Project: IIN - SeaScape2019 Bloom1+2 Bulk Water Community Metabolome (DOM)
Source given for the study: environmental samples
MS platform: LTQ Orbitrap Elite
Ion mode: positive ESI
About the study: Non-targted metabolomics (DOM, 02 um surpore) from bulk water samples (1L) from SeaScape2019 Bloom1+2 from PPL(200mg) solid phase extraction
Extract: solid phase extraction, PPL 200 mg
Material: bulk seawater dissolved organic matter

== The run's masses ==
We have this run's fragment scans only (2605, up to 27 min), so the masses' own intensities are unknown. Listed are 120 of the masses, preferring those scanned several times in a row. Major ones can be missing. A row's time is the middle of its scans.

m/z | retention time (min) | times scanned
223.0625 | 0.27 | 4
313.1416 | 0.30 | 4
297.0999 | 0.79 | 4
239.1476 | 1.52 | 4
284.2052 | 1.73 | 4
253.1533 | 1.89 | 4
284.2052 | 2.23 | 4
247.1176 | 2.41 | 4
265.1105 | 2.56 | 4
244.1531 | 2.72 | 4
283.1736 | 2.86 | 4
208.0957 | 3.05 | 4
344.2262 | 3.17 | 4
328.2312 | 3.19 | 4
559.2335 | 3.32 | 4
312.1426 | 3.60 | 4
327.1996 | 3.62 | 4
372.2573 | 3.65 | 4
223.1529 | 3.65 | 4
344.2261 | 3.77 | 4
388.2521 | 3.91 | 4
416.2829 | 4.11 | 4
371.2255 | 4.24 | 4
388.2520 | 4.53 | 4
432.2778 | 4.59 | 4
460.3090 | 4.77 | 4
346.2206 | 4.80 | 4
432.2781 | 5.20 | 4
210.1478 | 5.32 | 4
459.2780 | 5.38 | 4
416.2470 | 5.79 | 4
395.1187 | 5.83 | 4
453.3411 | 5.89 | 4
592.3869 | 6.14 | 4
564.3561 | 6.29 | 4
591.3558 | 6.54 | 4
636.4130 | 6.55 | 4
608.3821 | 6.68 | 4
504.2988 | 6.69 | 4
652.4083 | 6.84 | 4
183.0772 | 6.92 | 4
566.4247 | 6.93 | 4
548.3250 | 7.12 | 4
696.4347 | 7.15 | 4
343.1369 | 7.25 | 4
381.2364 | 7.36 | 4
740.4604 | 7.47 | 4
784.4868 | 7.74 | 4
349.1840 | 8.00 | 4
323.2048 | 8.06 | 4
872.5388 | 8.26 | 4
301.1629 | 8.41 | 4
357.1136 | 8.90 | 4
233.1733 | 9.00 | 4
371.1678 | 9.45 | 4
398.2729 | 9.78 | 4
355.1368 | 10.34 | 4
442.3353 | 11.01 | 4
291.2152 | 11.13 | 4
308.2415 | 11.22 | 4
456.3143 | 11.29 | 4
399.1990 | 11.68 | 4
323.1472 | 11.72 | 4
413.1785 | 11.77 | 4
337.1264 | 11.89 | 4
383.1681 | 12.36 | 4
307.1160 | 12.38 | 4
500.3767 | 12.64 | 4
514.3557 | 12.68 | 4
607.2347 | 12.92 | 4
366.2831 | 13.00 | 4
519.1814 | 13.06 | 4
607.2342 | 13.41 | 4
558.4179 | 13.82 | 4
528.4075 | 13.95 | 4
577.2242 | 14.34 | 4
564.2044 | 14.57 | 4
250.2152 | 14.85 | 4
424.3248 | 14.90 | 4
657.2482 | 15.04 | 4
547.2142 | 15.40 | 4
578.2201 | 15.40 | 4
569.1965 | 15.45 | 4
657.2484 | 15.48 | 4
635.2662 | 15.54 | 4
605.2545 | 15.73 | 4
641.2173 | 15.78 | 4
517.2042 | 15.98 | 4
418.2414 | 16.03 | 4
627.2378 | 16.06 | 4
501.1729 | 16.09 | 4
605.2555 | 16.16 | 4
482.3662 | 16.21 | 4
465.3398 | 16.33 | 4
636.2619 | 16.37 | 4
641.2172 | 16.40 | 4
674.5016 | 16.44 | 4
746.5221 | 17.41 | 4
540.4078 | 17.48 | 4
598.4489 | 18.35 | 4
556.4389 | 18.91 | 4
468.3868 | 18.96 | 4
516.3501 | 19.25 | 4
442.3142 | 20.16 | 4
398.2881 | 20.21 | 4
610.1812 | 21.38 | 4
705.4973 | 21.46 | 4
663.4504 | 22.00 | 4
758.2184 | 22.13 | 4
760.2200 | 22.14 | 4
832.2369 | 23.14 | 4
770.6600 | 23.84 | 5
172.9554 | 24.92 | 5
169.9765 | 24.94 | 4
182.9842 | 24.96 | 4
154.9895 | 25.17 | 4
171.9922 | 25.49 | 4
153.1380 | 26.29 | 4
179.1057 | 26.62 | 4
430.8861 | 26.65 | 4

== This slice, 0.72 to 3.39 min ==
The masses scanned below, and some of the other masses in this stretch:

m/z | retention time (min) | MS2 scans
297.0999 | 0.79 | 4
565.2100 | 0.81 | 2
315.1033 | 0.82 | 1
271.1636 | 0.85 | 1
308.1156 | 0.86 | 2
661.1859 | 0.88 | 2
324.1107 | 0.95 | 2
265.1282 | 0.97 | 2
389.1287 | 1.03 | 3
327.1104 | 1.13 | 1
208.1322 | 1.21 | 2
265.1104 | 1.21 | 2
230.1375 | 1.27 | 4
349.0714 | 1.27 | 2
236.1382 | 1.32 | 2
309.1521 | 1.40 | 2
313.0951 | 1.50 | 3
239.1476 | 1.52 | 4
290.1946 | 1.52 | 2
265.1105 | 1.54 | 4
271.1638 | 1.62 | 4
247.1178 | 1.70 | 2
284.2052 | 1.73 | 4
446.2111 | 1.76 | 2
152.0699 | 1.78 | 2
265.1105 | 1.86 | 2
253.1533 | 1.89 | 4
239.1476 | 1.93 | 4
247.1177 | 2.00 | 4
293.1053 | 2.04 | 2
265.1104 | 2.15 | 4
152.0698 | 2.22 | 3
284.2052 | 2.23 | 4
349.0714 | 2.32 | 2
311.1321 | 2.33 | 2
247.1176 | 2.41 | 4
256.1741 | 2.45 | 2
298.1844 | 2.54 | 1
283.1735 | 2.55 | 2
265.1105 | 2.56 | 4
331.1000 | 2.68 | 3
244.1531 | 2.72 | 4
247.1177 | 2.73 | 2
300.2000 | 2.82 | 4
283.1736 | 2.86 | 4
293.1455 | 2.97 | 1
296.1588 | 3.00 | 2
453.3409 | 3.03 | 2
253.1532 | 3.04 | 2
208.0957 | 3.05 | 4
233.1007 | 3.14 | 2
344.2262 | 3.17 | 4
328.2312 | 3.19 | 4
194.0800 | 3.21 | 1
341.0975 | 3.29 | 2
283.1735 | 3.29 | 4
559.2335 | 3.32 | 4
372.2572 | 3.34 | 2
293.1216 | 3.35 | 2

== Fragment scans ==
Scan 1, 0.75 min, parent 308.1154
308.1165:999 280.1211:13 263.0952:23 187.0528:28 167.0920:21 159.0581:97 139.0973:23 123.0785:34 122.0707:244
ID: The ion is C13H18N5O2S+. (p = 0.91).
Annotated peaks:
- 122.0707: C6H8N3+ (loss of C7H10N2O2S)
- 123.0785: C6H9N3+•
- 139.0973: C6H11N4+ (loss of C7H7NO2S)
- 159.0581: C6H11N2OS+ (loss of C7H7N3O)
- 167.0920: C7H11N4O+ (loss of C6H7NOS)
- 187.0528: C7H11N2O2S+ (loss of C6H7N3)
- 263.0952: C12H15N4OS+ (loss of CH3NO)
- 280.1211: C12H18N5OS+ (loss of CO)
- 308.1165: precursor

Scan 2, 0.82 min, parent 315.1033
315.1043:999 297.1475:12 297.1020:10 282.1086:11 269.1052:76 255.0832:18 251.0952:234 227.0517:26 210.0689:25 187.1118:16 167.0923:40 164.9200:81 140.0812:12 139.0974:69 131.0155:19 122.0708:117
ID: Best ion formula, uncertain: C12H20NaO8+. This ion alone may not settle the call.

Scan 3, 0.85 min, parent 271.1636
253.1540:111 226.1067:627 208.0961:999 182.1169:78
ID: Likely formula C13H22N2O4 ([M+H]+, ion C13H23N2O4+). (p = 0.76).
Annotated peaks:
- 182.1169: C10H16NO2+ (loss of C3H7NO2)
- 208.0961: C11H14NO3+
- 226.1067: C11H16NO4+ (loss of C2H7N)
- 253.1540: C13H21N2O3+ (loss of H2O)

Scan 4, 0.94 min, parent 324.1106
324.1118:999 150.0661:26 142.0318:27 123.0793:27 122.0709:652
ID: The ion is C13H18N5O3S+. (p = 0.94).
Annotated peaks:
- 122.0709: C6H8N3+
- 123.0793: C8H11O+
- 142.0318: C6H8NOS+ (loss of C7H10N4O2)
- 150.0661: C7H8N3O+ (loss of C6H10N2O2S)
- 324.1118: precursor

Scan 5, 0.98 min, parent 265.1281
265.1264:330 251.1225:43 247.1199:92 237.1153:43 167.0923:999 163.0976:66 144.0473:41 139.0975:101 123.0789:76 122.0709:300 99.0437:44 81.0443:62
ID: Likely formula C12H16N4O3 ([M+H]+, ion C12H17N4O3+). (p = 0.74).
Annotated peaks:
- 81.0443: C4H5N2+ (loss of C8H12N2O3)
- 99.0437: C5H7O2+ (loss of C7H10N4O)
- 122.0709: C6H8N3+ (loss of C6H9NO3)
- 139.0975: C6H11N4+ (loss of C6H6O3)
- 163.0976: C8H11N4+ (loss of C4H6O3)
- 167.0923: C7H11N4O+ (loss of C5H6O2)
- 265.1264: precursor

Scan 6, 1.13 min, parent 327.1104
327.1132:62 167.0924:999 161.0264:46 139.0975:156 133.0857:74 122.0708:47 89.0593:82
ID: The ion is C13H19N4O4S+. This ion alone may not settle the call. (p = 0.91).
Annotated peaks:
- 89.0593: C4H9O2+
- 122.0708: C6H8N3+
- 133.0857: C6H13O3+ (loss of C7H6N4OS)
- 139.0975: C6H11N4+ (loss of C7H8O4S)
- 161.0264: C6H9O3S+ (loss of C7H10N4O)
- 167.0924: C7H11N4O+ (loss of C6H8O3S)
- 327.1132: precursor

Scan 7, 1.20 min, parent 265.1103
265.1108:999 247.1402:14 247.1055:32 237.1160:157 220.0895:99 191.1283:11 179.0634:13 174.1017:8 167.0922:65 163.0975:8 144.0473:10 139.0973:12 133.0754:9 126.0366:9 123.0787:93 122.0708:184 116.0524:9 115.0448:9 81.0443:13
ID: The ion is C12H17N4OS+. (p = 0.93).
Annotated peaks:
- 81.0443: C4H5N2+ (loss of C8H12N2OS)
- 116.0524: C5H10NS+ (loss of C7H7N3O)
- 122.0708: C6H8N3+ (loss of C6H9NOS)
- 123.0787: C6H9N3+•
- 126.0366: C6H8NS+ (loss of C6H9N3O)
- 133.0754: C8H9N2+ (loss of C4H8N2OS)
- 139.0973: C6H11N4+ (loss of C6H6OS)
- 144.0473: C6H10NOS+ (loss of C6H7N3)
- 163.0975: C8H11N4+ (loss of C4H6OS)
- 167.0922: C7H11N4O+ (loss of C5H6S)
- 174.1017: C10H12N3+ (loss of C2H5NOS)
- 179.0634: C9H11N2S+ (loss of C3H6N2O)
- 191.1283: C10H15N4+ (loss of C2H2OS)
- 220.0895: C11H14N3S+ (loss of CH3NO)
- 237.1160: C11H17N4S+ (loss of CO)
- 265.1108: precursor

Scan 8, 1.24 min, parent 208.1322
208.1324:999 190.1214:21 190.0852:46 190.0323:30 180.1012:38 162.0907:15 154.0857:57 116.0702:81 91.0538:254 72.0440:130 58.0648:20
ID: The ion is C12H18NO2+. (p = 0.98).
Annotated peaks:
- 58.0648: C3H8N+ (loss of C9H10O2)
- 72.0440: C3H6NO+ (loss of C9H12O)
- 91.0538: C7H7+ (loss of C5H11NO2)
- 116.0702: C5H10NO2+ (loss of C7H8)
- 154.0857: C8H12NO2+ (loss of C4H6)
- 162.0907: C10H12NO+ (loss of C2H6O)
- 180.1012: C10H14NO2+ (loss of C2H4)
- 190.1214: C12H16NO+ (loss of H2O)
- 208.1324: precursor

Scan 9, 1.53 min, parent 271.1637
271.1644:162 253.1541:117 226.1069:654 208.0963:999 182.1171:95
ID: Likely formula C13H22N2O4 ([M+H]+, ion C13H23N2O4+). (p = 0.76).
Annotated peaks:
- 182.1171: C10H16NO2+ (loss of C3H7NO2)
- 208.0963: C11H14NO3+
- 226.1069: C11H16NO4+ (loss of C2H7N)
- 253.1541: C13H21N2O3+ (loss of H2O)
- 271.1644: precursor

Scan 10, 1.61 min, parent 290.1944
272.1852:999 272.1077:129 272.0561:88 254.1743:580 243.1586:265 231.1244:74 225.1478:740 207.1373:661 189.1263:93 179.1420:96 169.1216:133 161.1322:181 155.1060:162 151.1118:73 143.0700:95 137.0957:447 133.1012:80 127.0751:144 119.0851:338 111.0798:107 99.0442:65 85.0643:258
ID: The ion is C14H28NO5+. (p = 0.99).
Annotated peaks:
- 85.0643: C5H9O+
- 99.0442: C5H7O2+ (loss of C9H21NO3)
- 111.0798: C7H11O+ (loss of C7H17NO4)
- 119.0851: C9H11+
- 127.0751: C7H11O2+ (loss of C7H17NO3)
- 133.1012: C10H13+
- 137.0957: C9H13O+
- 143.0700: C7H11O3+ (loss of C7H17NO2)
- 151.1118: C10H15O+
- 155.1060: C9H15O2+ (loss of C5H13NO3)
- 161.1322: C12H17+
- 169.1216: C10H17O2+ (loss of C4H11NO3)
- 179.1420: C12H19O+
- 189.1263: C13H17O+
- 207.1373: C13H19O2+
- 225.1478: C13H21O3+
- 243.1586: C13H23O4+ (loss of CH5NO)
- 254.1743: C14H24NO3+ (loss of 2 H2O)
- 272.1852: C14H26NO4+ (loss of H2O)

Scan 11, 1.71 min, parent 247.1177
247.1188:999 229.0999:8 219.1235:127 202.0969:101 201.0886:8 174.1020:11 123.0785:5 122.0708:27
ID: The ion is C12H15N4O2+. (p = 0.99).
Annotated peaks:
- 122.0708: C6H8N3+ (loss of C6H7NO2)
- 174.1020: C10H12N3+ (loss of C2H3NO2)
- 202.0969: C11H12N3O+ (loss of CH3NO)
- 219.1235: C11H15N4O+ (loss of CO)
- 247.1188: precursor

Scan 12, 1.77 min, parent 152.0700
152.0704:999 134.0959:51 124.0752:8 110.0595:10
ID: Likely formula C8H9NO2 ([M+H]+, ion C8H10NO2+).

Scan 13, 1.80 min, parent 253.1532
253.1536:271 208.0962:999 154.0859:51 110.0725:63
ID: Likely formula C13H20N2O3 ([M+H]+, ion C13H21N2O3+). (p = 0.74).
Annotated peaks:
- 154.0859: C8H12NO2+ (loss of C5H9NO)
- 208.0962: C11H14NO3+ (loss of C2H7N)
- 253.1536: precursor
Ranked candidates for C13H20N2O3 [M+H]+:
- COc1ccc(OC(=O)N(C)C)c(CN(C)C)c1 (0.06)
- COc1ccc(CN(C)C)c(OC(=O)N(C)C)c1 (0.04)
- other (0.90)

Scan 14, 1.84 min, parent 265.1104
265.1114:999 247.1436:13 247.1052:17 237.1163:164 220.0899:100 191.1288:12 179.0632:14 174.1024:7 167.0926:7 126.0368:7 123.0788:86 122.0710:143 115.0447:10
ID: The ion is C12H17N4OS+. (p = 0.93).
Annotated peaks:
- 122.0710: C6H8N3+ (loss of C6H9NOS)
- 123.0788: C6H9N3+•
- 126.0368: C6H8NS+ (loss of C6H9N3O)
- 167.0926: C7H11N4O+ (loss of C5H6S)
- 174.1024: C10H12N3+ (loss of C2H5NOS)
- 179.0632: C9H11N2S+ (loss of C3H6N2O)
- 191.1288: C10H15N4+ (loss of C2H2OS)
- 220.0899: C11H14N3S+ (loss of CH3NO)
- 237.1163: C11H17N4S+ (loss of CO)
- 265.1114: precursor

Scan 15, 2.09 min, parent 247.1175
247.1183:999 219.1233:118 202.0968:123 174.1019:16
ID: Likely formula C12H14N4O2 ([M+H]+, ion C12H15N4O2+). (p = 0.76).
Annotated peaks:
- 174.1019: C10H12N3+ (loss of C2H3NO2)
- 202.0968: C11H12N3O+ (loss of CH3NO)
- 219.1233: C11H15N4O+ (loss of CO)
- 247.1183: precursor

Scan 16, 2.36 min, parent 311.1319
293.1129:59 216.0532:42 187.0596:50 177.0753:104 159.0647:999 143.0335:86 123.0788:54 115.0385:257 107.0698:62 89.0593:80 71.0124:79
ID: Best ion formula, uncertain: C12H23O9+. (p = 0.51).
Annotated peaks:
- 71.0124: C3H3O2+
- 89.0593: C4H9O2+
- 107.0698: C4H11O3+
- 115.0385: C5H7O3+ (loss of C7H16O6)
- 143.0335: C6H7O4+
- 159.0647: C7H11O4+ (loss of C5H12O5)
- 177.0753: C7H13O5+ (loss of C5H10O4)

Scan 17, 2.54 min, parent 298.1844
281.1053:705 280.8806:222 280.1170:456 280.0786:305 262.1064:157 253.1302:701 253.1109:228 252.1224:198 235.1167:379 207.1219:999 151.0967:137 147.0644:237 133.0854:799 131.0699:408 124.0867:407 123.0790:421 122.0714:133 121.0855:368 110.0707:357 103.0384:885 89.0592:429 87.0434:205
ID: Likely formula C12H24O7 ([M+NH4]+, ion C12H28NO7+). (p = 0.91).
Annotated peaks:
- 87.0434: C4H7O2+
- 89.0592: C4H9O2+
- 103.0384: C4H7O3+
- 121.0855: C5H13O3+ (loss of C7H15NO4)
- 122.0714: C8H10O+•
- 131.0699: C6H11O3+
- 133.0854: C6H13O3+ (loss of C6H15NO4)
- 147.0644: C6H11O4+
- 151.0967: C6H15O4+ (loss of C6H13NO3)
- 207.1219: C9H19O5+ (loss of C3H9NO2)
- 235.1167: C10H19O6+
Ranked candidates for C12H24O7 [M+NH4]+:
- CCOC(=O)COCCOCCOCCOCCO (0.18)
- other (0.82)

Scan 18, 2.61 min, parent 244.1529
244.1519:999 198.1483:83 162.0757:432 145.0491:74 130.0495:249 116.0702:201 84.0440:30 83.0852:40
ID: Losses from the precursor: CH2O2 to 198.1483. By mass alone: 162.0757 C6H12NO4+, 145.0491 C6H9O4+, 130.0495 C5H8NO3+, 116.0702 C5H10NO2+, 84.0440 C4H6NO+, 83.0852 C6H11+. No formula scored well. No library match.

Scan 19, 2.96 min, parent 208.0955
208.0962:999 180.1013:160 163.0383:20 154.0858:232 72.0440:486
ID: The ion is C11H14NO3+. (p = 1.00).
Annotated peaks:
- 72.0440: C3H6NO+ (loss of C8H8O2)
- 154.0858: C8H12NO2+ (loss of C3H2O)
- 163.0383: C9H7O3+ (loss of C2H7N)
- 180.1013: C10H14NO2+ (loss of CO)
- 208.0962: precursor

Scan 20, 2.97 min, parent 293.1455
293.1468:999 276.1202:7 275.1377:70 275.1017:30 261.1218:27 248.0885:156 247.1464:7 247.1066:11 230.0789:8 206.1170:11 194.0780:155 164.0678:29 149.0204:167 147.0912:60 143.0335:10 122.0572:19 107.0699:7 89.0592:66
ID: The ion is C13H22N2NaO4+. This ion alone may not settle the call. (p = 0.92).
Annotated peaks:
- 89.0592: C4H9O2+
- 107.0699: C4H11O3+ (loss of C9H11N2NaO)
- 122.0572: C5H9NNaO+ (loss of C8H13NO3)
- 143.0335: C6H7O4+ (loss of C7H15N2Na)
- 147.0912: C9H11N2+
- 149.0204: C6H6NaO3+ (loss of C7H16N2O)
- 164.0678: C7H11NNaO2+ (loss of C6H11NO2)
- 194.0780: C8H13NNaO3+ (loss of C5H9NO)
- 206.1170: C12H16NO2+
- 248.0885: C11H15NNaO4+ (loss of C2H7N)
- 276.1202: C13H19NNaO4+ (loss of NH3)
- 293.1468: precursor

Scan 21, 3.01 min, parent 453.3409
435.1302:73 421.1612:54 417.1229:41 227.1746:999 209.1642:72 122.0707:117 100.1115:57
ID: Best ion formula, uncertain: C24H45N4O4+. (p = 0.72).
Annotated peaks:
- 100.1115: C6H14N+
- 122.0707: C6H8N3+
- 209.1642: C12H21N2O+
- 227.1746: C12H23N2O2+

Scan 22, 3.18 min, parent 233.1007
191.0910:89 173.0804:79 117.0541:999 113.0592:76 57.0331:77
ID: The ion is C10H17O6+. (p = 1.00).
Annotated peaks:
- 57.0331: C3H5O+ (loss of C7H12O5)
- 113.0592: C6H9O2+ (loss of C4H8O4)
- 117.0541: C5H9O3+ (loss of C5H8O3)
- 173.0804: C8H13O4+ (loss of C2H4O2)
- 191.0910: C8H15O5+ (loss of C2H2O)

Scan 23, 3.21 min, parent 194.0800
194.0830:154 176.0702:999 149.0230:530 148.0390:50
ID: Likely formula C10H11NO3 ([M+H]+, ion C10H12NO3+). (p = 0.92).
Annotated peaks:
- 148.0390: C8H6NO2+ (loss of C2H6O)
- 149.0230: C8H5O3+ (loss of C2H7N)
- 176.0702: C10H10NO2+ (loss of H2O)
Ranked candidates for C10H11NO3 [M+H]+:
- 2-(dimethylcarbamoyl)benzoic acid, CN(C)C(=O)c1ccccc1C(=O)O (0.10)
- 2-(ethylcarbamoyl)benzoic acid, CCNC(=O)c1ccccc1C(=O)O (in silico) (0.07)
- other (0.83)

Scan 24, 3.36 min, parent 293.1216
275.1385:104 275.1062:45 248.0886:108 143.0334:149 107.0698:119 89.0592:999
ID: Likely formula C12H20O8 ([M+H]+, ion C12H21O8+). (p = 0.97).
Annotated peaks:
- 89.0592: C4H9O2+
- 107.0698: C4H11O3+ (loss of C8H10O5)
- 143.0334: C6H7O4+ (loss of C6H14O4)
Ranked candidates for C12H20O8 [M+H]+:
- bis[2-(2-hydroxyethoxy)ethyl] (Z)-but-2-enedioate, O=C(C=CC(=O)OCCOCCO)OCCOCCO (0.49)
- bis(4,4-dihydroxybutyl) (Z)-but-2-enedioate, O=C(C=CC(=O)OCCCC(O)O)OCCCC(O)O (0.04)
- other (0.47)

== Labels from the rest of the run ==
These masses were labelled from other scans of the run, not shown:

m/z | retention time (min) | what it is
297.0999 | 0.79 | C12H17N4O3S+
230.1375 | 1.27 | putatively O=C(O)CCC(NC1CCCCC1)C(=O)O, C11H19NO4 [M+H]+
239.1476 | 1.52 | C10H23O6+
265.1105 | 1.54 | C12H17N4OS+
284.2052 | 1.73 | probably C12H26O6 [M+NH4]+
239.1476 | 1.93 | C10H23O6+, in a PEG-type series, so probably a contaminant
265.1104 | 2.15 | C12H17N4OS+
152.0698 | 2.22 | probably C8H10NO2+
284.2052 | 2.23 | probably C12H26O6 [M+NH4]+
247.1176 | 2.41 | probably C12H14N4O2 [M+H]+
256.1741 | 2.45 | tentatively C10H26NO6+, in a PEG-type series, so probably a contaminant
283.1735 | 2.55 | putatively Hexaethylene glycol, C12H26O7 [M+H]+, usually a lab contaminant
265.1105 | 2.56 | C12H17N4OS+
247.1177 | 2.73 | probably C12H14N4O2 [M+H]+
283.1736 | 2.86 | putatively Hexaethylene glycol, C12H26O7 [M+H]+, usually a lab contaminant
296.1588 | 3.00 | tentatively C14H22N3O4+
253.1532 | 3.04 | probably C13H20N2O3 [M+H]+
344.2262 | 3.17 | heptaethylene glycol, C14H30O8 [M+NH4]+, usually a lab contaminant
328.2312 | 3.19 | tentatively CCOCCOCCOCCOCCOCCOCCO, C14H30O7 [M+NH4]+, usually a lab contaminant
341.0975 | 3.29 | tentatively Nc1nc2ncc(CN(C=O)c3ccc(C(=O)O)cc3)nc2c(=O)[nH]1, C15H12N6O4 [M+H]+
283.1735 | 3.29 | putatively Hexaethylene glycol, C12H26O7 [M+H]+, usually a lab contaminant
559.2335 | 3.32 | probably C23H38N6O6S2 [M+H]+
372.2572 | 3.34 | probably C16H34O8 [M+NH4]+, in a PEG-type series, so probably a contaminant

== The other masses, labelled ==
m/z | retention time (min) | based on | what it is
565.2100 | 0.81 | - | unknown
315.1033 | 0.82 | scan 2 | tentatively C12H20NaO8+
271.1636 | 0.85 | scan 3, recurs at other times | probably C13H22N2O4 [M+H]+ (perhaps background, or a peak's tail)
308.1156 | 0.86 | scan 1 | C13H18N5O2S+
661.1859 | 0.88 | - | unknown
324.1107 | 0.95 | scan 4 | C13H18N5O3S+
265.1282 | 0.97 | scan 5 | probably C12H16N4O3 [M+H]+
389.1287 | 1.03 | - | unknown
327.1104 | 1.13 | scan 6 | probably C13H19N4O4S+
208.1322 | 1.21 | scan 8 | C12H18NO2+
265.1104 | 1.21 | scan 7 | C12H17N4OS+
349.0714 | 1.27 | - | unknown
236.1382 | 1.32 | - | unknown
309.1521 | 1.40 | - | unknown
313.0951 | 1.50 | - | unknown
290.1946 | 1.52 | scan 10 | C14H28NO5+
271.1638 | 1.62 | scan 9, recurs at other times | probably C13H22N2O4 [M+H]+ (perhaps background, or a peak's tail)
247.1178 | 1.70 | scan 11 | C12H15N4O2+
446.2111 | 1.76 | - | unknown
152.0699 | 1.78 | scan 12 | probably C8H9NO2 [M+H]+
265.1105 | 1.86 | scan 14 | C12H17N4OS+
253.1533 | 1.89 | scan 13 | probably C13H20N2O3 [M+H]+
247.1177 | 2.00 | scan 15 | probably C12H14N4O2 [M+H]+
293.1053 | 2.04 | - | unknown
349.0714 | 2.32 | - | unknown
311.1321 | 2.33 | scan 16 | tentatively C12H23O9+
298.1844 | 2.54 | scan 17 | probably C12H24O7 [M+NH4]+
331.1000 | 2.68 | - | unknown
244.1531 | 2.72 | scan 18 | unknown
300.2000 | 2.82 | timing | probably [M+NH4]+ of the molecule that gives 283.1736 (putatively Hexaethylene glycol), usually a lab contaminant
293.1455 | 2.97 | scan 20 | probably C13H22N2NaO4+
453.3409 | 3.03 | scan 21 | tentatively C24H45N4O4+
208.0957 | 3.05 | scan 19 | C11H14NO3+
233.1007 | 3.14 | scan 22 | C10H17O6+
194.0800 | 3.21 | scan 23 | probably C10H11NO3 [M+H]+
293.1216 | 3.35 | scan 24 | probably C12H20O8 [M+H]+

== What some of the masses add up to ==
- At 2.86 min, 2 masses probably come from one molecule, putatively Hexaethylene glycol (C12H26O7), usually a lab contaminant: 283.1736 [M+H]+ and 300.2000 [M+NH4]+.